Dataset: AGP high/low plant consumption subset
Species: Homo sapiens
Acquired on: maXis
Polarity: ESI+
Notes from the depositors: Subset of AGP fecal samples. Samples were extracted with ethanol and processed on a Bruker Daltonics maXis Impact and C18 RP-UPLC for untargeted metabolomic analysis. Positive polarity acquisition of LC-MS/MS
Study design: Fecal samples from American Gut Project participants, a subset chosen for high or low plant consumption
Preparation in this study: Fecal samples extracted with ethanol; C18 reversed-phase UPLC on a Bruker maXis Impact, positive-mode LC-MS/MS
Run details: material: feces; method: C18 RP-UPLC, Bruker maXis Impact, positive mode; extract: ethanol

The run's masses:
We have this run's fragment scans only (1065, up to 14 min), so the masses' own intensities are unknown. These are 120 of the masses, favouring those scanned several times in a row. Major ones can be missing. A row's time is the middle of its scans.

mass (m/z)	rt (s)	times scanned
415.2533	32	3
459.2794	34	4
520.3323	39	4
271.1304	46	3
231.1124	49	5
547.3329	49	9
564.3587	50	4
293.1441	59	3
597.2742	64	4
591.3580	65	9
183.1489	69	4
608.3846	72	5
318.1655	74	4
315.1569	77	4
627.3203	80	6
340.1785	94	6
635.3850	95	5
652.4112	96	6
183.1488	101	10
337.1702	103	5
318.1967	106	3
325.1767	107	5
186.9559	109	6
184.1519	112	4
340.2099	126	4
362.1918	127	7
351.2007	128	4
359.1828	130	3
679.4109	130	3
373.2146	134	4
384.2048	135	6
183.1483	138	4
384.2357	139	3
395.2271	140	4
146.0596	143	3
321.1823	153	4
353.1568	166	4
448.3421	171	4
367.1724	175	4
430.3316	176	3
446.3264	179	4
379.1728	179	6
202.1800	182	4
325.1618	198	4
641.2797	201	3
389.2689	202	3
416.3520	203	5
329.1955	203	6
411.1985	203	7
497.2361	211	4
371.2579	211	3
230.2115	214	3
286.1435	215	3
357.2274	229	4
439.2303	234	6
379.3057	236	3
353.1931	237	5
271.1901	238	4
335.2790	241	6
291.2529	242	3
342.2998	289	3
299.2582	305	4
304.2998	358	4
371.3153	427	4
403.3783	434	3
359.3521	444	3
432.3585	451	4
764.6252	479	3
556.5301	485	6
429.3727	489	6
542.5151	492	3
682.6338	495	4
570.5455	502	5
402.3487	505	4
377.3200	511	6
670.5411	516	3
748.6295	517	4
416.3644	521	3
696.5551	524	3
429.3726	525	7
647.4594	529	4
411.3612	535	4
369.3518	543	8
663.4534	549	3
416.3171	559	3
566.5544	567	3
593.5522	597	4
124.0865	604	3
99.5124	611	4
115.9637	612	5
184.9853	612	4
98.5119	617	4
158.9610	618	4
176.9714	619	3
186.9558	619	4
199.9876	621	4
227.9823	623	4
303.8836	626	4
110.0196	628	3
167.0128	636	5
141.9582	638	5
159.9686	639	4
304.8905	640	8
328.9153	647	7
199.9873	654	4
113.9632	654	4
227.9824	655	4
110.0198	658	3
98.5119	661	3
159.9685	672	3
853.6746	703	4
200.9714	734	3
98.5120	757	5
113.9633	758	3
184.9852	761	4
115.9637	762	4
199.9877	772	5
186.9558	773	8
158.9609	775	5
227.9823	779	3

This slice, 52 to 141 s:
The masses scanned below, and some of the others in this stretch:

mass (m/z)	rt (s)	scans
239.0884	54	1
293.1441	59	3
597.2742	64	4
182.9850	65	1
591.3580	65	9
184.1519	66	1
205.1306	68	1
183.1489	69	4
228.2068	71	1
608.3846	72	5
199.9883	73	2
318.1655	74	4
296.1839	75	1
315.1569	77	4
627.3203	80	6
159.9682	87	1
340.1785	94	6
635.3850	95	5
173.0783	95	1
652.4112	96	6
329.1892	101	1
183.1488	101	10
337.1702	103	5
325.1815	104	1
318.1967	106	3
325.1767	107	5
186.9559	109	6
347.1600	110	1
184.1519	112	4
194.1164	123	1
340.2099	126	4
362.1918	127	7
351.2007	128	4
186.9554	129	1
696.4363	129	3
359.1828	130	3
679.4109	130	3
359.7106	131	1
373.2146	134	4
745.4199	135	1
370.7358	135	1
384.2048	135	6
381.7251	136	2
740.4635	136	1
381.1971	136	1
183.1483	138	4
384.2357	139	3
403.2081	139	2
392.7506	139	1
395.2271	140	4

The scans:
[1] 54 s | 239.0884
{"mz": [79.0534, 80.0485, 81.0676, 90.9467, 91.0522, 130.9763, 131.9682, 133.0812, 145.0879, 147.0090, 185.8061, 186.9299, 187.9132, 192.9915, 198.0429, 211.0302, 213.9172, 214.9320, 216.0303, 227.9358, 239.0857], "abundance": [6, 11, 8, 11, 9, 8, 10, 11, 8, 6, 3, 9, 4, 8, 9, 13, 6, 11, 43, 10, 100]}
Low-mass fragments fit 80.0485 C5H6N+, 79.0534 C6H7+.

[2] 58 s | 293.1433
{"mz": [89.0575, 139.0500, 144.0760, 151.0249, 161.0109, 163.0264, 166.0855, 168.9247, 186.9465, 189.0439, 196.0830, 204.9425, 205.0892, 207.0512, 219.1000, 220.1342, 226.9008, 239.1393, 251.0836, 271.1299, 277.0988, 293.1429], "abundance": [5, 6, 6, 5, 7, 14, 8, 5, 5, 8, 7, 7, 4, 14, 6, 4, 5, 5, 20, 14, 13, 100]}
Low-mass fragments fit 144.0760 C5H10N3O2+.

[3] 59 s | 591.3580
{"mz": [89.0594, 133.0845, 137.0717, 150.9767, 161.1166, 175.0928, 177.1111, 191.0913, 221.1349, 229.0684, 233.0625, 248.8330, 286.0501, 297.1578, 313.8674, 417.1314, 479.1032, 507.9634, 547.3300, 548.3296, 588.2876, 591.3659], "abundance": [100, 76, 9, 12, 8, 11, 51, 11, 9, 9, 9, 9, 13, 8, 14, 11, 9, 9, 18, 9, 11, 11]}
[M+H]+ of C26H54O14, probably HO-PEG13-OH, OCCOCCOCCOCCOCCOCCOCCOCCOCCOCCOCCOCCOCCO. Estimated probability 0.83. Class: Organooxygen compounds.
Ranked candidates for C26H54O14 [M+H]+:
- HO-PEG13-OH, OCCOCCOCCOCCOCCOCCOCCOCCOCCOCCOCCOCCOCCO (0.83)
- something else (0.17)
Peak formulas, by exact mass:
- 89.0594 C4H9O2+ (*CCOCCO)
- 161.1166 C8H17O3+
- 177.1111 C8H17O4+ (*CCOCCOCCOCCO)
- 191.0913 C8H15O5+
- 547.3300 C24H51O13+ (loss of C2H4O)

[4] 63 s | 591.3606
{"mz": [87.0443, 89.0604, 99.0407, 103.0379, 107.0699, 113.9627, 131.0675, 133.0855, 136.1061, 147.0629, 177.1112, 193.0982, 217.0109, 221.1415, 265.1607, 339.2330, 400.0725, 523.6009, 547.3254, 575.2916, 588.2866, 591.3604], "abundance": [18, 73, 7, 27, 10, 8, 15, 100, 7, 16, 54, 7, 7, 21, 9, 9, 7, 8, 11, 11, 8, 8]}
[M+H]+ of C26H54O14, probably HO-PEG13-OH, OCCOCCOCCOCCOCCOCCOCCOCCOCCOCCOCCOCCOCCO. Estimated probability 0.83. Class: Organooxygen compounds.
Ranked candidates for C26H54O14 [M+H]+:
- HO-PEG13-OH, OCCOCCOCCOCCOCCOCCOCCOCCOCCOCCOCCOCCOCCO (0.83)
- something else (0.17)
Peak formulas, by exact mass:
- 87.0443 C4H7O2+
- 89.0604 C4H9O2+ (*CCOCCO)
- 103.0379 C4H7O3+
- 107.0699 C4H11O3+ (*OCCOCCO)
- 133.0855 C6H13O3+ (*CCOCCOCCO)
- 177.1112 C8H17O4+ (*CCOCCOCCOCCO)
- 591.3604 precursor

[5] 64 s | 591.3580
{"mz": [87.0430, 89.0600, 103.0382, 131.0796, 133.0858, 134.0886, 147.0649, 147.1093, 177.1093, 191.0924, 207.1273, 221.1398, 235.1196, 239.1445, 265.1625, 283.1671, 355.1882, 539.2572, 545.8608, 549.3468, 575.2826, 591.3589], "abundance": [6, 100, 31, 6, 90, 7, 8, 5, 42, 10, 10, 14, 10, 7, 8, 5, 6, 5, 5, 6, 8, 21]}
[M+H]+ of C26H54O14, probably HO-PEG13-OH, OCCOCCOCCOCCOCCOCCOCCOCCOCCOCCOCCOCCOCCO. A better scan would help confirm this. Estimated probability 0.77.
Ranked candidates for C26H54O14 [M+H]+:
- HO-PEG13-OH, OCCOCCOCCOCCOCCOCCOCCOCCOCCOCCOCCOCCOCCO (0.77)
- something else (0.23)
Peak formulas, by exact mass:
- 87.0430 C4H7O2+
- 89.0600 C4H9O2+ (*CCOCCO)
- 103.0382 C4H7O3+
- 133.0858 C6H13O3+ (*CCOCCOCCO)
- 147.0649 C6H11O4+
- 265.1625 C12H25O6+ (*CCOCCOCCOCCOCCOCCO)
- 283.1671 C19H23O2+
- 591.3589 precursor

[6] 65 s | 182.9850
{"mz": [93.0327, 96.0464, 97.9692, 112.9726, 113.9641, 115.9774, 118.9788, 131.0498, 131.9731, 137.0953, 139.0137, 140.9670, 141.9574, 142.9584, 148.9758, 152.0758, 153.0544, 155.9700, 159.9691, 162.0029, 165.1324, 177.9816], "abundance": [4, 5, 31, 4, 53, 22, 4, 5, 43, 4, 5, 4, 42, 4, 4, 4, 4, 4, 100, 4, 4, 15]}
Likely inorganic or metal-containing ion. Estimated probability 0.80.

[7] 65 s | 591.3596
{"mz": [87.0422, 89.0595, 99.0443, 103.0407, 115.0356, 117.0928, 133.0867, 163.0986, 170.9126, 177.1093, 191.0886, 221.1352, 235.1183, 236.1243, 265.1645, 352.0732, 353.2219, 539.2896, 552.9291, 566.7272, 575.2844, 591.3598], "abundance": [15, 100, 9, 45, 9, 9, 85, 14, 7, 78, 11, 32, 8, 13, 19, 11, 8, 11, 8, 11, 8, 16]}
[M+H]+ of C26H54O14, probably HO-PEG13-OH, OCCOCCOCCOCCOCCOCCOCCOCCOCCOCCOCCOCCOCCO.

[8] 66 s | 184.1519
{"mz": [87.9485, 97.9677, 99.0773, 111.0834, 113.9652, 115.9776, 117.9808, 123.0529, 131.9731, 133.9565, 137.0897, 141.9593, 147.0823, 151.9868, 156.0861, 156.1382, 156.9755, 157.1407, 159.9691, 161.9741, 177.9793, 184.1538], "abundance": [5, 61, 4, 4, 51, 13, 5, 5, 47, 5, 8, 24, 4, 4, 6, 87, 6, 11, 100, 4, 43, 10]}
Ion formula probably C10H19N2O+. What was isolated is the M+1 isotope of that ion.

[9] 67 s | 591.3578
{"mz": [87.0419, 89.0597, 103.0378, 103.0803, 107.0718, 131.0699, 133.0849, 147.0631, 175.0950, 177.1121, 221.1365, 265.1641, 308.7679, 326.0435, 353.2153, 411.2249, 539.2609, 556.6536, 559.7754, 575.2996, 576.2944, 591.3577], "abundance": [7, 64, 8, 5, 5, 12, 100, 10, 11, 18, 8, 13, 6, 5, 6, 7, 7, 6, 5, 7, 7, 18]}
[M+H]+ of C26H54O14, probably HO-PEG13-OH, OCCOCCOCCOCCOCCOCCOCCOCCOCCOCCOCCOCCOCCO. Estimated probability 0.83. Class: Organooxygen compounds.
Ranked candidates for C26H54O14 [M+H]+:
- HO-PEG13-OH, OCCOCCOCCOCCOCCOCCOCCOCCOCCOCCOCCOCCOCCO (0.83)
- something else (0.17)
Peak formulas, by exact mass:
- 89.0597 C4H9O2+ (*CCOCCO)
- 103.0378 C4H7O3+
- 131.0699 C6H11O3+
- 133.0849 C6H13O3+ (*CCOCCOCCO)
- 177.1121 C8H17O4+ (*CCOCCOCCOCCO)
- 265.1641 C12H25O6+ (*CCOCCOCCOCCOCCOCCO)
- 353.2153 C16H33O8+ (*CCOCCOCCOCCOCCOCCOCCOCCO)
- 591.3577 precursor

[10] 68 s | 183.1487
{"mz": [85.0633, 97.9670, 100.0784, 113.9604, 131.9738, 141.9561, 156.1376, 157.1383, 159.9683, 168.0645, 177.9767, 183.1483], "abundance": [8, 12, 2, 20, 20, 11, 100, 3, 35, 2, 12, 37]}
Likely formula C10H18N2O ([M+H]+, ion C10H19N2O+).

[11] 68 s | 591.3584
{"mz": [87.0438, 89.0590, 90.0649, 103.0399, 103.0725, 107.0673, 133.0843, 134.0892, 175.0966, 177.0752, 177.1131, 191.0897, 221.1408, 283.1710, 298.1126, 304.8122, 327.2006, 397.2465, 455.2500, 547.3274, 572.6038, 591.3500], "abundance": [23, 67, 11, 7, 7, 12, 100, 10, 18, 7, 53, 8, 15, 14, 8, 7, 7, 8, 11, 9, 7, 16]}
Composition C26H55O14+; not identified further. A better scan would help confirm this.

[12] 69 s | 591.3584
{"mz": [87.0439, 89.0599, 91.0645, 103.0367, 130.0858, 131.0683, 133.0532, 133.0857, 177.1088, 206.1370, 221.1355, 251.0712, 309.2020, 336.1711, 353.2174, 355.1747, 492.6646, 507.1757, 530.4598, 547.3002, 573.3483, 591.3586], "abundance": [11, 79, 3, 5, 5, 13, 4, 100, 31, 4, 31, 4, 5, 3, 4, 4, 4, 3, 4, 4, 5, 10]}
[M+H]+ of C26H54O14, probably HO-PEG13-OH, OCCOCCOCCOCCOCCOCCOCCOCCOCCOCCOCCOCCOCCO. A better scan would help confirm this. Estimated probability 0.78.
Ranked candidates for C26H54O14 [M+H]+:
- HO-PEG13-OH, OCCOCCOCCOCCOCCOCCOCCOCCOCCOCCOCCOCCOCCO (0.78)
- something else (0.22)
Peak formulas, by exact mass:
- 87.0439 C4H7O2+
- 89.0599 C4H9O2+ (*CCOCCO)
- 133.0857 C6H13O3+ (*CCOCCOCCO)
- 573.3483 C26H53O13+ (loss of H2O)
- 591.3586 precursor

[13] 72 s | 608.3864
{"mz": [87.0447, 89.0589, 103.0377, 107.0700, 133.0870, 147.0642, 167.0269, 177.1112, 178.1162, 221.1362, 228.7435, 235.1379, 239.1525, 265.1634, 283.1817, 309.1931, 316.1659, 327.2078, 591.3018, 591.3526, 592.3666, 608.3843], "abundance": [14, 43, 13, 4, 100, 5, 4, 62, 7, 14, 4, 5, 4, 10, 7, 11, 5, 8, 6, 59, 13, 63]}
Ion formula probably C26H58NO14+. A better scan would help confirm this.

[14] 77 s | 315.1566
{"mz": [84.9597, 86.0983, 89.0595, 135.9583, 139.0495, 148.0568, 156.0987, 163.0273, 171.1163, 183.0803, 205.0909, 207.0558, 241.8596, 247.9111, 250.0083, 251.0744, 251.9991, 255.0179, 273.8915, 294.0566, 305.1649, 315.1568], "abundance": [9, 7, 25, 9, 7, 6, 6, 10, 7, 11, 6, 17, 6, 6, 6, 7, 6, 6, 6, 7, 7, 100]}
Low-mass fragments fit 171.1163 C13H15+, 139.0495 C6H7N2O2+, 89.0595 C4H9O2+. Commonly read as 89.0595 (polyethylene glycol unit), though other structures fit.

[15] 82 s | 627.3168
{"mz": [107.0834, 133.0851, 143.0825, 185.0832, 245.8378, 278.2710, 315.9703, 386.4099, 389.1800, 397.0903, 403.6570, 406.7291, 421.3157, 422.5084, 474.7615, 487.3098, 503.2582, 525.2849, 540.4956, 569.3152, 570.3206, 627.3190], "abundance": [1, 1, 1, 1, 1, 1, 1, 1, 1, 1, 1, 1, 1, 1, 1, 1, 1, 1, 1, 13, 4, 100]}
Ion formula probably C36H43N4O6+.

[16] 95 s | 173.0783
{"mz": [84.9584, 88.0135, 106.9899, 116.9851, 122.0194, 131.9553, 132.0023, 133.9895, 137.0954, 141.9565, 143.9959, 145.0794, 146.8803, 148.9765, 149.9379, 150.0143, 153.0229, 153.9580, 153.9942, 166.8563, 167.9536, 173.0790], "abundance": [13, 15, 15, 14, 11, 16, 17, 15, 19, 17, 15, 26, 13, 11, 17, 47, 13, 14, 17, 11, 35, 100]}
Ion formula probably C6H14NaO4+. The call may need more than this one scan. Some main peaks are unassigned, so the spectrum may be mixed.

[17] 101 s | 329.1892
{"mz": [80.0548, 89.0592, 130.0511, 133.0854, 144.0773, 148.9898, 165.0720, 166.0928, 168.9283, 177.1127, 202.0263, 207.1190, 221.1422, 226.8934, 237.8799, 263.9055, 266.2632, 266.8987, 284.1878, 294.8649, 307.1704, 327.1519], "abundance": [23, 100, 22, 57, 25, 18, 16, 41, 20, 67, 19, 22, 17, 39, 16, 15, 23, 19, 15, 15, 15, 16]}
Ion formula probably C16H29N2O3S+. Some main peaks are unassigned, so the spectrum may be mixed.

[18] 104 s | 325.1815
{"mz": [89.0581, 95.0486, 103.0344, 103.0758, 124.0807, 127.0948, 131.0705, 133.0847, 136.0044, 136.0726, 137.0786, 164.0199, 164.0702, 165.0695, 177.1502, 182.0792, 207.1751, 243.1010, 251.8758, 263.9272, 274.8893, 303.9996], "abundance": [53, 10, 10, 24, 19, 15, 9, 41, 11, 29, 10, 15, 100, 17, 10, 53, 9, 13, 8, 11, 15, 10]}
Low-mass fragments fit 103.0758 C5H11O2+.

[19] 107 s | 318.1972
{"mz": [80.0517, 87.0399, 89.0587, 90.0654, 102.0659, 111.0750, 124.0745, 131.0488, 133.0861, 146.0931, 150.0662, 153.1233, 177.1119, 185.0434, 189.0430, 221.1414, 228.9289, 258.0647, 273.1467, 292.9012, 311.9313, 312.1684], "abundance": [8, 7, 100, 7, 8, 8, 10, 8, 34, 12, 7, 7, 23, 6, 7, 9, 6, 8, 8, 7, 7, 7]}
Low-mass fragments fit 102.0659 C3H8N3O+, 89.0587 C4H9O2+. Commonly read as 89.0587 (polyethylene glycol unit), though other structures fit.

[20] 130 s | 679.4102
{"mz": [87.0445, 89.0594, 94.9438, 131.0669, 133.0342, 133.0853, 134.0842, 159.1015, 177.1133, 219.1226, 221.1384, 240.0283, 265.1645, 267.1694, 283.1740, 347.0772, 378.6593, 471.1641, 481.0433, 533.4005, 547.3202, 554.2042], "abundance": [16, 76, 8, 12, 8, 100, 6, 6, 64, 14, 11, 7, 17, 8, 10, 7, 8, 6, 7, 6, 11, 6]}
Tentatively HO-PEG15-OH, OCCOCCOCCOCCOCCOCCOCCOCCOCCOCCOCCOCCOCCOCCOCCO (C30H62O16, [M+H]+). Estimated probability 0.65. Class: Organooxygen compounds.
Ranked candidates for C30H62O16 [M+H]+:
- HO-PEG15-OH, OCCOCCOCCOCCOCCOCCOCCOCCOCCOCCOCCOCCOCCOCCOCCO (0.65)
- something else (0.35)
Peak formulas, by exact mass:
- 87.0445 C4H7O2+
- 89.0594 C4H9O2+
- 133.0853 C6H13O3+
- 159.1015 C8H15O3+
- 219.1226 C10H19O5+
- 221.1384 C10H21O5+
- 265.1645 C12H25O6+
- 283.1740 C12H27O7+

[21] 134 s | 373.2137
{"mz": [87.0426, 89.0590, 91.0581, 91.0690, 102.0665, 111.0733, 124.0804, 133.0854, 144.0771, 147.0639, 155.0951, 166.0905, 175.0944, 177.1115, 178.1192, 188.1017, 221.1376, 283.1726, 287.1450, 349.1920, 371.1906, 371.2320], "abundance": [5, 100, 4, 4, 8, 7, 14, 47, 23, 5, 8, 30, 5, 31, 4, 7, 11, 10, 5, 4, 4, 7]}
Reads as magnesium adduct ion (MgC11H33N4O8+). Estimated probability 0.58.

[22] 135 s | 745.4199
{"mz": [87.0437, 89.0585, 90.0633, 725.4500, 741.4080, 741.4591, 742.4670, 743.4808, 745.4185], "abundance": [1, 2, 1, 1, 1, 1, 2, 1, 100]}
Composition C32H66NaO17+; not identified further. Another ion of the same compound would help confirm this.

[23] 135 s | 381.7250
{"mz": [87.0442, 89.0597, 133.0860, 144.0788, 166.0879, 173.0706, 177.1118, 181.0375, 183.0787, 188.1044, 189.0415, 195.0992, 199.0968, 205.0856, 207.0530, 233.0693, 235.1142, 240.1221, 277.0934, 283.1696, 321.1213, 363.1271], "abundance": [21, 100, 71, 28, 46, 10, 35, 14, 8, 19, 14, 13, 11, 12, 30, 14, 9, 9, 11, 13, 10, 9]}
Low-mass fragments fit 133.0860 C6H13O3+, 89.0597 C4H9O2+, 87.0442 C4H7O2+. Commonly read as 133.0860 (polyethylene glycol unit), 89.0597 (polyethylene glycol unit), though other structures fit.

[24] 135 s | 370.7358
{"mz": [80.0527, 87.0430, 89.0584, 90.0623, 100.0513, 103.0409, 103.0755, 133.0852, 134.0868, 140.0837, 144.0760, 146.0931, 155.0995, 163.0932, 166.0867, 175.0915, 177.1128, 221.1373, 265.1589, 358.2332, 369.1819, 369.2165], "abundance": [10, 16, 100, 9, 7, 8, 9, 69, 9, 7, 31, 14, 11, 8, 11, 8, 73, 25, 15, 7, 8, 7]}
Low-mass fragments fit 144.0760 C5H10N3O2+, 103.0755 C5H11O2+.

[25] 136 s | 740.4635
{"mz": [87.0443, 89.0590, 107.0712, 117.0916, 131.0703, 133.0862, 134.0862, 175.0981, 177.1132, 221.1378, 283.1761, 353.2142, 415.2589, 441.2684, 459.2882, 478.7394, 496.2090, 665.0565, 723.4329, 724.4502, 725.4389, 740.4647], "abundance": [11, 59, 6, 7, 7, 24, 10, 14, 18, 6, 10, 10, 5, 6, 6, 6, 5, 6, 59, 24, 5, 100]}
Composition C32H70NO17+; not identified further. Estimated probability 0.99. Class: Organooxygen compounds.
Peak formulas, by exact mass:
- 87.0443 C4H7O2+
- 89.0590 C4H9O2+
- 117.0916 C6H13O2+
- 131.0703 C6H11O3+
- 133.0862 C6H13O3+
- 175.0981 C11H13NO+•
- 221.1378 C10H21O5+
- 283.1761 C15H25NO4+•
- 353.2142 C26H27N+•
- 723.4329 C32H67O17+ (loss of NH3)
- 740.4647 precursor

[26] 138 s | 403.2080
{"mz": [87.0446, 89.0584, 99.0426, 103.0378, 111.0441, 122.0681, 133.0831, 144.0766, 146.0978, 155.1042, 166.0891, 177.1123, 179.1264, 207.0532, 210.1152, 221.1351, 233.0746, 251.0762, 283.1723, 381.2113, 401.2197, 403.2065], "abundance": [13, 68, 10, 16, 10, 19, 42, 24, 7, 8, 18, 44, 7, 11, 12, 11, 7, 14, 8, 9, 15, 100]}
Low-mass fragments fit 111.0441 C6H7O2+, 87.0446 C4H7O2+.

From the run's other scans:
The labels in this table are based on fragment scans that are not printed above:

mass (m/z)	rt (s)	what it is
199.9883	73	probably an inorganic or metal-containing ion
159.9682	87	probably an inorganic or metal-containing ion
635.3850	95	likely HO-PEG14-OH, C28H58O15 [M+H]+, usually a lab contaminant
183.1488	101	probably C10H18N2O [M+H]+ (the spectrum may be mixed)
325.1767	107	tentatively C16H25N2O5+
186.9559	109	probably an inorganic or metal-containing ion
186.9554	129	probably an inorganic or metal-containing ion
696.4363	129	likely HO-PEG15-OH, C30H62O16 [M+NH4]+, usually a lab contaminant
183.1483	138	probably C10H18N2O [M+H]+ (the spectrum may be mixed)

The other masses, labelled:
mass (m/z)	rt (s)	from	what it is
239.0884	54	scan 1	unknown
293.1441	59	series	probably an ethoxylated polymer, in a series 44.026 Da apart in neutral mass
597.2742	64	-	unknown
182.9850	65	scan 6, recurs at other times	probably an inorganic or metal-containing ion (perhaps background, or a peak's tail)
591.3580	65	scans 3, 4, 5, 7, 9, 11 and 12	likely HO-PEG13-OH, C26H54O14 [M+H]+, usually a lab contaminant
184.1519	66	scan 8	perhaps an isotope peak of C10H19N2O+
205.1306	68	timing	probably [M+Na]+ of the molecule that gives 183.1489 (C10H18N2O)
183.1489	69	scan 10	probably C10H18N2O [M+H]+
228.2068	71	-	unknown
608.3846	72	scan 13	tentatively C26H58NO14+
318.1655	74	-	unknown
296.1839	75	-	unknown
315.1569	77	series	probably an ethoxylated polymer, in a series 44.026 Da apart in neutral mass
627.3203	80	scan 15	tentatively C36H43N4O6+
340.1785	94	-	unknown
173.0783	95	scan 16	tentatively C6H14NaO4+ (the spectrum may be mixed)
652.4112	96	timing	probably [M+NH4]+ of the molecule that gives 635.3850 (likely HO-PEG14-OH), usually a lab contaminant
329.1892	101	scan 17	tentatively C16H29N2O3S+ (the spectrum may be mixed)
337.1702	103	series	probably an ethoxylated polymer, in a series 44.026 Da apart in neutral mass
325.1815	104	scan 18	unknown
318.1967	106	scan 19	unknown
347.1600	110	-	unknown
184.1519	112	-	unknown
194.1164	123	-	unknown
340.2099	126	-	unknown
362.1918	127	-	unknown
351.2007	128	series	probably an ethoxylated polymer, in a series 44.026 Da apart in neutral mass
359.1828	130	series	probably an ethoxylated polymer, in a series 44.026 Da apart in neutral mass
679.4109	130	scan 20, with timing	probably [M+H]+ of the molecule that gives 696.4363 (likely HO-PEG15-OH), usually a lab contaminant
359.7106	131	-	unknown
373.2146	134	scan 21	probably a magnesium adduct ion, in a PEG-type series, so probably a contaminant
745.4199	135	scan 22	probably C32H66NaO17+
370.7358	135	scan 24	unknown
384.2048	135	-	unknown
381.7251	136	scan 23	unknown
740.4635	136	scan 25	C32H70NO17+
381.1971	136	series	probably an ethoxylated polymer, in a series 44.026 Da apart in neutral mass
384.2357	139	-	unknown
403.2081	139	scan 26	unknown
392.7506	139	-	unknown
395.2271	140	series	probably an ethoxylated polymer, in a series 44.026 Da apart in neutral mass

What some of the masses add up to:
- At 69 s, 2 masses probably come from one molecule, C10H18N2O: 183.1489 [M+H]+ and 205.1306 [M+Na]+.
- At 95 s, 2 masses probably come from one molecule, likely HO-PEG14-OH (C28H58O15), usually a lab contaminant: 635.3850 [M+H]+ and 652.4112 [M+NH4]+.
- At 129 s, 2 masses probably come from one molecule, likely HO-PEG15-OH (C30H62O16), usually a lab contaminant: 696.4363 [M+NH4]+ and 679.4109 [M+H]+.